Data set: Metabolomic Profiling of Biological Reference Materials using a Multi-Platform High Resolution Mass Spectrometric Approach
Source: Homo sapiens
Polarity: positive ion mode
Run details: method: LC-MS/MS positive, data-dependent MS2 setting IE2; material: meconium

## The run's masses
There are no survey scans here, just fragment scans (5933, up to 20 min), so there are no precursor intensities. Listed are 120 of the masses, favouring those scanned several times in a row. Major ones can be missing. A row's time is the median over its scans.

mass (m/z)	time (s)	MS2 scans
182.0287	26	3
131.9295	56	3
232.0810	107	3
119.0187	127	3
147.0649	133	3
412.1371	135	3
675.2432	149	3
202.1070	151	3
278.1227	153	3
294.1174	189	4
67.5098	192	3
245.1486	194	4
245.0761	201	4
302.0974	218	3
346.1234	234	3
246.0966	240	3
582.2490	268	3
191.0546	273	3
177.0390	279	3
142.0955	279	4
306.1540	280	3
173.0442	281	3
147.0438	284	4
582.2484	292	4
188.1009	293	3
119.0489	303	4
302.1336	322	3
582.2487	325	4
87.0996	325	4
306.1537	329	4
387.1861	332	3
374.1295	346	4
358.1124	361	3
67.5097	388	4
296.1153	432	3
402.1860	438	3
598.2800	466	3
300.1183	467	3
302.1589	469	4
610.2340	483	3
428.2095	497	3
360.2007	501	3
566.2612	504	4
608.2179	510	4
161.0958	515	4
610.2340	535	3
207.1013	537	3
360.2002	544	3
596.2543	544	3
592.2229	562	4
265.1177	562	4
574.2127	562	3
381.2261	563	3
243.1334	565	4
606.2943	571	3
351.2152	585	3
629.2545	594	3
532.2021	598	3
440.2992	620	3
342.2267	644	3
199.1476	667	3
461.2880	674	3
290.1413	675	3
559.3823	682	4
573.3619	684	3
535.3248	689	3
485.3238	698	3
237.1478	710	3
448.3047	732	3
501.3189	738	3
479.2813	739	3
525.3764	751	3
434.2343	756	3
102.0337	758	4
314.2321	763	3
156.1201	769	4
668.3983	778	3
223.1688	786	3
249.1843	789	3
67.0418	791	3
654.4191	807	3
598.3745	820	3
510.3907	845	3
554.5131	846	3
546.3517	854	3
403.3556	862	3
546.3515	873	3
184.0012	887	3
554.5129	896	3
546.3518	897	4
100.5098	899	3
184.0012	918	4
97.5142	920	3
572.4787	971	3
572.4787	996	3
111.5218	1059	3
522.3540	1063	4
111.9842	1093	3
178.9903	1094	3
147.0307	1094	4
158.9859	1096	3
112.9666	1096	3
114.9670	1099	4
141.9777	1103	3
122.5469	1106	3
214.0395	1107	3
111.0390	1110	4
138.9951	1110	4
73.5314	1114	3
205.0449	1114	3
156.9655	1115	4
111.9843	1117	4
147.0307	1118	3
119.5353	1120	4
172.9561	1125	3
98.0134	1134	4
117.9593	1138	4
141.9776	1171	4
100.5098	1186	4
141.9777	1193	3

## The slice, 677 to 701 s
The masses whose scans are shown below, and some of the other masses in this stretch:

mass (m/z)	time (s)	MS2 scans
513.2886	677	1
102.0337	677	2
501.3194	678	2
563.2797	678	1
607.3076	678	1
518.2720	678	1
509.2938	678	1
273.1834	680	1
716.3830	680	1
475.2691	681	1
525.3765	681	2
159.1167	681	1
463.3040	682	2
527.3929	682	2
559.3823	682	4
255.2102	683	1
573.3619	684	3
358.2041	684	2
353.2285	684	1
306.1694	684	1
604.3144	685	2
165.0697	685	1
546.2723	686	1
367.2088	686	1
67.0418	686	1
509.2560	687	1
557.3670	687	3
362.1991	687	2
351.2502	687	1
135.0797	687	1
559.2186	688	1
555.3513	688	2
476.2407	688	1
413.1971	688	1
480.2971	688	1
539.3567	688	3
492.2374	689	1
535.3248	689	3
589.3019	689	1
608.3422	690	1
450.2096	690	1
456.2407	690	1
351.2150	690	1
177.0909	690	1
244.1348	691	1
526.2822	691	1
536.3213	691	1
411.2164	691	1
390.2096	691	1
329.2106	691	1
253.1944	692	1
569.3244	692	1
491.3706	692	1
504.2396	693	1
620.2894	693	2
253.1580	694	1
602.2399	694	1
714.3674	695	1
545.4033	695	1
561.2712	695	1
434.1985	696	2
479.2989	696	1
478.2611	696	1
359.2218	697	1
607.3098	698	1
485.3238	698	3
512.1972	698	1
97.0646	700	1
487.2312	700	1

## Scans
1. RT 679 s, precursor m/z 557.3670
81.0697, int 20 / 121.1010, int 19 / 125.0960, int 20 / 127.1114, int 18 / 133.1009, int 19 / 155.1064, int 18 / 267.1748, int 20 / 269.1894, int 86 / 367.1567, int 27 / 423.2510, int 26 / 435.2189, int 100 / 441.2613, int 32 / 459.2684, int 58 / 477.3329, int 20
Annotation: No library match. Formula: undetermined. Small ions: 155.1064 C9H15O2+, 133.1009 C10H13+, 125.0960 C8H13O+, 121.1010 C9H13+, 81.0697 C6H9+.

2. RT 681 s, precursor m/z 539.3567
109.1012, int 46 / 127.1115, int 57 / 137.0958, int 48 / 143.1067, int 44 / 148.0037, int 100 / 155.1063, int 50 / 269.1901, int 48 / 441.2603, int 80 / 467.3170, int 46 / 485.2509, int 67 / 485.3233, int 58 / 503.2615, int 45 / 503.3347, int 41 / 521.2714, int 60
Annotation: Likely formula C30H50O8 ([M+H]+, ion C30H51O8+). This scan alone may not settle the call.

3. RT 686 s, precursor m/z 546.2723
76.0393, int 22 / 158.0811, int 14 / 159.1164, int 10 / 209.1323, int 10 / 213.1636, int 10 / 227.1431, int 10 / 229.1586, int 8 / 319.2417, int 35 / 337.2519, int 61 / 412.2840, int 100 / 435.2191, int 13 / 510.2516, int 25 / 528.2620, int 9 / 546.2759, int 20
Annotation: Ion formula C26H44NO9S+; adduct and structure open. Class: Steroids and steroid derivatives.

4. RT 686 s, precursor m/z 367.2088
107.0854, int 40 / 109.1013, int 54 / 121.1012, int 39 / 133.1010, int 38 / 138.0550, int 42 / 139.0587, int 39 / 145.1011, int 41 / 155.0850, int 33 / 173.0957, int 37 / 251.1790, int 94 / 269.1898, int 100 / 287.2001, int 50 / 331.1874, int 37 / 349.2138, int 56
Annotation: Ion formula probably C18H32NaO6+. This spectrum alone may not be enough to confirm it.

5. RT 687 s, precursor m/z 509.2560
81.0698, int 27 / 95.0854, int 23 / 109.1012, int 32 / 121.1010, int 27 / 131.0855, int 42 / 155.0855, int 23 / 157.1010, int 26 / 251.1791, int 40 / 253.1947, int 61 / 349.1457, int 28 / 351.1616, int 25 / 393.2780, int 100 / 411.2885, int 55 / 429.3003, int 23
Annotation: Ion formula probably C27H41O7S+. This ion alone may not settle the call.

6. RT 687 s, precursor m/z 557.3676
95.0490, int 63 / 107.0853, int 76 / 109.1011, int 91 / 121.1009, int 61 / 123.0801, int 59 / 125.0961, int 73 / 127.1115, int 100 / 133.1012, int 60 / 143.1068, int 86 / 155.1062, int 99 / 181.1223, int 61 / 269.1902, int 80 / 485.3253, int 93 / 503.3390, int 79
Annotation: Ion formula C30H53O9+; adduct and structure open. This ion alone may not settle the call.

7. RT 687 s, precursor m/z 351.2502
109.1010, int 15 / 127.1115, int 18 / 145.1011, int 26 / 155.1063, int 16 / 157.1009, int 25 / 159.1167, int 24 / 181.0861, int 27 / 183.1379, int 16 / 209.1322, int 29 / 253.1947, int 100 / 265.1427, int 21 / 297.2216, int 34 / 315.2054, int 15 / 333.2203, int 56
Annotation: Fragment formulas: 297.2216 C21H29O+, 253.1947 C19H25+, 181.0861 C10H13O3+, 145.1011 C11H13+. Likely formula C21H34O4 ([M+H]+, ion C21H35O4+). Class: Steroids and steroid derivatives.

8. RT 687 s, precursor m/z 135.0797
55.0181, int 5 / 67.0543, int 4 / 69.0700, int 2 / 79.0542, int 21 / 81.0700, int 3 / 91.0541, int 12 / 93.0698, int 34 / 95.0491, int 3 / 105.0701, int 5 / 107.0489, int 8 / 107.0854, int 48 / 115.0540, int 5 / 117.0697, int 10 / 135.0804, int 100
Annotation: Assigned product ions: 107.0854 C8H11+, 93.0698 C7H9+, 79.0542 C6H7+. Ion formula C9H11O+; adduct and structure open.

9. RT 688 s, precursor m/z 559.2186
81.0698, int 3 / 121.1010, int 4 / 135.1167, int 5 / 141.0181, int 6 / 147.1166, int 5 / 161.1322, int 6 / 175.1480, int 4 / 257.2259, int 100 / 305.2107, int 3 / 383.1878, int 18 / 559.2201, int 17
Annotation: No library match. Ranked ion formulas (unconfirmed): C30H31N4O7+ 0.11. Losses from the precursor: C6H8O6 to 383.1878. Small ions: 161.1322 C12H17+, 147.1166 C11H15+, 141.0181 C6H5O4+.

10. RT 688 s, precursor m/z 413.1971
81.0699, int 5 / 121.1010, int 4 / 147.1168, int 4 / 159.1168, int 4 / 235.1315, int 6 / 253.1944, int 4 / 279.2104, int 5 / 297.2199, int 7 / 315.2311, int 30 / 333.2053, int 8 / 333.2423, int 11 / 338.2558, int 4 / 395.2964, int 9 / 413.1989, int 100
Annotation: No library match. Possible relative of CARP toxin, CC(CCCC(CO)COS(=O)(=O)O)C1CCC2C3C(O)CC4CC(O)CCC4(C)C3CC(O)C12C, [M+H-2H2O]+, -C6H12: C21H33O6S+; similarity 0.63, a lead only. Formula: undetermined. Small ions: 159.1168 C12H15+, 147.1168 C11H15+, 121.1010 C9H13+, 81.0699 C6H9+.

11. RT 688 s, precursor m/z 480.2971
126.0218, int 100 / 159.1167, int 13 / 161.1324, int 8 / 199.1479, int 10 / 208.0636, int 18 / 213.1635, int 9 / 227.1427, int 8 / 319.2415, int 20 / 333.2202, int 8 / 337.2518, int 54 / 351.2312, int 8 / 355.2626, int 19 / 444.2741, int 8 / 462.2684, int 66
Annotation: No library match. Formula: undetermined. Small ions: 161.1324 C12H17+, 159.1167 C12H15+.

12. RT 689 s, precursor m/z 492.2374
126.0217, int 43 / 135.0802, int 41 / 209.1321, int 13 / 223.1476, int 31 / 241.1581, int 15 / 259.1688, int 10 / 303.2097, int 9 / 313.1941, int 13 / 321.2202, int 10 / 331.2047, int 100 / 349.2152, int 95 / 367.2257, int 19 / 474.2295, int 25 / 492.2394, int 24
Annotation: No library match. Ranked ion formulas (unconfirmed): C21H38N3O8S+ 0.24. Small ions: 135.0802 C9H11O+.

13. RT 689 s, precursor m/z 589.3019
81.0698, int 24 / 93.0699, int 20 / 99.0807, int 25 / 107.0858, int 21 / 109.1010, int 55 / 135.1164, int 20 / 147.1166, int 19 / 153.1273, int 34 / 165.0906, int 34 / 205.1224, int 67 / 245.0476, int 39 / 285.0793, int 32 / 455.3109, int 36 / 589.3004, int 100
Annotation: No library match. Ranked ion formulas (unconfirmed): C29H49O10S+ 0.18. Small ions: 153.1273 C10H17O+, 109.1010 C8H13+, 107.0858 C8H11+, 99.0807 C6H11O+, 81.0698 C6H9+.

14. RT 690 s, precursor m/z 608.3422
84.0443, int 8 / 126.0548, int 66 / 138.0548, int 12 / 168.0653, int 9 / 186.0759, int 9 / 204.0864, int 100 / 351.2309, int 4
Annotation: Likely formula C32H49NO10 ([M+H]+, ion C32H50NO10+).

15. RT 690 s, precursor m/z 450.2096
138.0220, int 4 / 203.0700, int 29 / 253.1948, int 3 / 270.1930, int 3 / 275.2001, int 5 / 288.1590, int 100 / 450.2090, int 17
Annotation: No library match. Ranked ion formulas (unconfirmed): C27H32NO3S+ 0.08.

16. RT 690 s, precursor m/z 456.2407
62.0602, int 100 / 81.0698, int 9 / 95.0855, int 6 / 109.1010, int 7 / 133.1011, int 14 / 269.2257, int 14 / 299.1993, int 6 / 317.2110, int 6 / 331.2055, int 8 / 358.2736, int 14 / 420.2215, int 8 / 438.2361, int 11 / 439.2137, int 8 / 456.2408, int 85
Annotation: Fragment formulas: 358.2736 C23H36NO2+, 62.0602 C2H8NO+. Ion formula probably C23H38NO6S+.

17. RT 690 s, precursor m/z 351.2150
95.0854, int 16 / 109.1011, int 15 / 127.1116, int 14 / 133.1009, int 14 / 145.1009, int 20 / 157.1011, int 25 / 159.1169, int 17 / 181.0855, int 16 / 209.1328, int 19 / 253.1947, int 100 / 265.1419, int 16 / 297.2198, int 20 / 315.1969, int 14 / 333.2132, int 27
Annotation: Ion formula probably C20H31O5+.

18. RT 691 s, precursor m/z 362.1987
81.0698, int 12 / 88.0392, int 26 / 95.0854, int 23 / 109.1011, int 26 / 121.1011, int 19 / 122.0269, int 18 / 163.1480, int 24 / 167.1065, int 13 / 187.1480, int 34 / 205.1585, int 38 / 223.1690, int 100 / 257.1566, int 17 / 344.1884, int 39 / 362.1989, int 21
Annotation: Fragment formulas: 344.1884 C17H30NO4S+, 223.1690 C14H23O2+, 205.1585 C14H21O+. Ion formula probably C17H32NO5S+.

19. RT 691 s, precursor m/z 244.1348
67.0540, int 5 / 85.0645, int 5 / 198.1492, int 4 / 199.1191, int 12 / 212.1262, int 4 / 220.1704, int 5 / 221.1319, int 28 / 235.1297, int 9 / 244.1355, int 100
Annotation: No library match. Formula: undetermined. Small ions: 85.0645 C5H9O+, 67.0540 C5H7+.

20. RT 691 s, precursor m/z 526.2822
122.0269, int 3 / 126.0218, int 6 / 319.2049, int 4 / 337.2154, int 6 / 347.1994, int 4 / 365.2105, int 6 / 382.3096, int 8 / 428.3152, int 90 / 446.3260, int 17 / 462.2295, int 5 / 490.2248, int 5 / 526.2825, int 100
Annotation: Assigned ions: 446.3260 C27H44NO4+, 428.3152 C27H42NO3+, 382.3096 C26H40NO+. Ion formula probably C27H44NO7S+.

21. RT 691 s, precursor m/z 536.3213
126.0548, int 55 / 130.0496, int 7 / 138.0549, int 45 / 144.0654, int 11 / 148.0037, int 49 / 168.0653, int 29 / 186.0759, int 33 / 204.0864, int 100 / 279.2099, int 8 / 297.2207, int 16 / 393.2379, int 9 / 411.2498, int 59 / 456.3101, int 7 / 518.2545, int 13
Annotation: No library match. Formula: undetermined. Small ions: 168.0653 C8H10NO3+, 144.0654 C6H10NO3+, 138.0549 C7H8NO2+, 130.0496 C5H8NO3+, 126.0548 C6H8NO2+.

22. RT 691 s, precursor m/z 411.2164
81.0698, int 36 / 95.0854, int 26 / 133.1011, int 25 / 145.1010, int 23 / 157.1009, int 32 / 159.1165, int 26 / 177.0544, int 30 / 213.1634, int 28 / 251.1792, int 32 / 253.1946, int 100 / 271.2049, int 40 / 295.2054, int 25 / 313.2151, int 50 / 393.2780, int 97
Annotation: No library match. Formula: undetermined. Small ions: 159.1165 C12H15+, 157.1009 C12H13+, 133.1011 C10H13+, 95.0854 C7H11+, 81.0698 C6H9+.

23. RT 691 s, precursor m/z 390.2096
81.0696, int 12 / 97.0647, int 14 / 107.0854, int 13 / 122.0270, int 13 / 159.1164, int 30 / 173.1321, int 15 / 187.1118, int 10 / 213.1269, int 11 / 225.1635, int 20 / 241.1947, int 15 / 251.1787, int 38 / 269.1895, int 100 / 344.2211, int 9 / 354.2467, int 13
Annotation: Likely formula C22H31NO3S ([M+H]+, ion C22H32NO3S+).

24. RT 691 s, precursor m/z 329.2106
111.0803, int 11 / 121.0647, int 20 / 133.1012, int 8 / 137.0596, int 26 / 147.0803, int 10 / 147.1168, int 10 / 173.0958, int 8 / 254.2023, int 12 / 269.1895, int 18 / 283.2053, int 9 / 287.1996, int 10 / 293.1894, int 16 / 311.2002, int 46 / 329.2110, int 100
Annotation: Ion formula C21H29O3+; adduct and structure open.

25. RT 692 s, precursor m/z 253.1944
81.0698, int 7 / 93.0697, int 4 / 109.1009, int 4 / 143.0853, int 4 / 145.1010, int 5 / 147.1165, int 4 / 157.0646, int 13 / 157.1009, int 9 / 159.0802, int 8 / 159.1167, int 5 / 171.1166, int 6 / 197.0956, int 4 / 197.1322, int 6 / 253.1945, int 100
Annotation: Ion formula C19H25+; adduct and structure open. Possibly formed in the source.

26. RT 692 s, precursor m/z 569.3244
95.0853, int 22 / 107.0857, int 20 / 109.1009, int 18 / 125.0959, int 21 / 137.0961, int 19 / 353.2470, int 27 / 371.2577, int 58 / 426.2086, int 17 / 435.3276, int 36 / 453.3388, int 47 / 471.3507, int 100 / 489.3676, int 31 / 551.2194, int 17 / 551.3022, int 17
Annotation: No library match. Formula: undetermined. Losses from the precursor: SO3 to 489.3676. Small ions: 137.0961 C9H13O+, 125.0959 C8H13O+, 109.1009 C8H13+, 107.0857 C8H11+, 95.0853 C7H11+.

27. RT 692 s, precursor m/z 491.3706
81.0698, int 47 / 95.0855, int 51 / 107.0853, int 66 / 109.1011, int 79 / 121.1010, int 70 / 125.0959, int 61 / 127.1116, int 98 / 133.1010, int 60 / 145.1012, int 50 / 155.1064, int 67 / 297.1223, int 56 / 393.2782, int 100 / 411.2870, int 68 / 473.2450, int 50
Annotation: Ion formula C30H51O5+; adduct and structure open.

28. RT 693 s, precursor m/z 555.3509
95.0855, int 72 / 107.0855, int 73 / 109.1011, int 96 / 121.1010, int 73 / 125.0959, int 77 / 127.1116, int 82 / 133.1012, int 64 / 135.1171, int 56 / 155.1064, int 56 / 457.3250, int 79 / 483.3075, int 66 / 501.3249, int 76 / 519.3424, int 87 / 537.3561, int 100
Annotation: Likely formula C30H50O9 ([M+H]+, ion C30H51O9+). Class: Prenol lipids.

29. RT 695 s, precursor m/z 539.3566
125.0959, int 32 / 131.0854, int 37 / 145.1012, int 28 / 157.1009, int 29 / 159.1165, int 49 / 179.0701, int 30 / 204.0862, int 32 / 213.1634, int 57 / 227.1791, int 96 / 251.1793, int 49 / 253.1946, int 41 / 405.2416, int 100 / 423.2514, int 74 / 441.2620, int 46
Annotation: Ion formula probably C30H51O8+. This scan alone may not settle the call.

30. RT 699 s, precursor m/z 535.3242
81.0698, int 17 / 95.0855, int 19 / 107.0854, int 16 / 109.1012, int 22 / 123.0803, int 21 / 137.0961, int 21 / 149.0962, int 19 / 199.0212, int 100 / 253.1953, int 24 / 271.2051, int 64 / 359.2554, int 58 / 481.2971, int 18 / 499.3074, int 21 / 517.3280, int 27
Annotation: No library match. Ranked ion formulas (unconfirmed): C28H48NaO8+ 0.11. Small ions: 149.0962 C10H13O+, 137.0961 C9H13O+, 123.0803 C8H11O+, 109.1012 C8H13+, 95.0855 C7H11+.

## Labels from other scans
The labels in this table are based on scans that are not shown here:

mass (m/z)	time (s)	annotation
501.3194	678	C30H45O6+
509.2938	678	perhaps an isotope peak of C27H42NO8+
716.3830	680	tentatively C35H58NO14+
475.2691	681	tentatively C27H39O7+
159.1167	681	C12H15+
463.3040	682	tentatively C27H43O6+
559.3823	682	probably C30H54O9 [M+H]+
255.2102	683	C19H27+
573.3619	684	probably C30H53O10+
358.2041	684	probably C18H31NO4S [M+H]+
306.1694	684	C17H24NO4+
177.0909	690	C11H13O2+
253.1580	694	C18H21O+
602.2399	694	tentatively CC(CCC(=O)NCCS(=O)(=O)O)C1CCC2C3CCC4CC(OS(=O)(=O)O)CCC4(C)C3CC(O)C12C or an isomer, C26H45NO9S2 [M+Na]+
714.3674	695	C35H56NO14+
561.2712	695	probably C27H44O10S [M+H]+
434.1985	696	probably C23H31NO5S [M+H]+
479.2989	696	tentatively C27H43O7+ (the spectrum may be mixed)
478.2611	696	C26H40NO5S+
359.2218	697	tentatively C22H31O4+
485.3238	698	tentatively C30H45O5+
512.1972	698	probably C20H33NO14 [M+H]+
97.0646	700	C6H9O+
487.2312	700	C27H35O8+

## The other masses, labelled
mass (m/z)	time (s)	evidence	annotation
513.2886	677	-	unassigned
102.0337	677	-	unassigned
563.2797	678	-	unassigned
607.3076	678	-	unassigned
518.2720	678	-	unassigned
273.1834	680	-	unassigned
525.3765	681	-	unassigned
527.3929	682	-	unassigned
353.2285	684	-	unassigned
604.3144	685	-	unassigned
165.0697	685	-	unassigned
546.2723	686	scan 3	C26H44NO9S+
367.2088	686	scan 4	tentatively C18H32NaO6+
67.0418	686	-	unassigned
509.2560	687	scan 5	tentatively C27H41O7S+
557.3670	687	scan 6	probably C30H53O9+
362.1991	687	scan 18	tentatively C17H32NO5S+
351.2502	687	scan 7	probably C21H34O4 [M+H]+
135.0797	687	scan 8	C9H11O+
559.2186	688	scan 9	unassigned
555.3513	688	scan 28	probably C30H50O9 [M+H]+
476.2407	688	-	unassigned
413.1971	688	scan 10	unassigned
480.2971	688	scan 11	unassigned
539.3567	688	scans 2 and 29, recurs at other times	probably C30H50O8 [M+H]+ (perhaps background, or a peak's tail)
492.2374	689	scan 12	unassigned
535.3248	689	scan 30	unassigned
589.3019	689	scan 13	unassigned
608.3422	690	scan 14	probably C32H49NO10 [M+H]+
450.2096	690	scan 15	unassigned
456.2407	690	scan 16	tentatively C23H38NO6S+
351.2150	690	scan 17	tentatively C20H31O5+
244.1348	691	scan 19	unassigned
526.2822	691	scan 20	tentatively C27H44NO7S+
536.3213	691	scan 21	unassigned
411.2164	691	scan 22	unassigned
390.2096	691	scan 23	probably C22H31NO3S [M+H]+
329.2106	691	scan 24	C21H29O3+
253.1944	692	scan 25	C19H25+
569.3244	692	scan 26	unassigned
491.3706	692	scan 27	C30H51O5+
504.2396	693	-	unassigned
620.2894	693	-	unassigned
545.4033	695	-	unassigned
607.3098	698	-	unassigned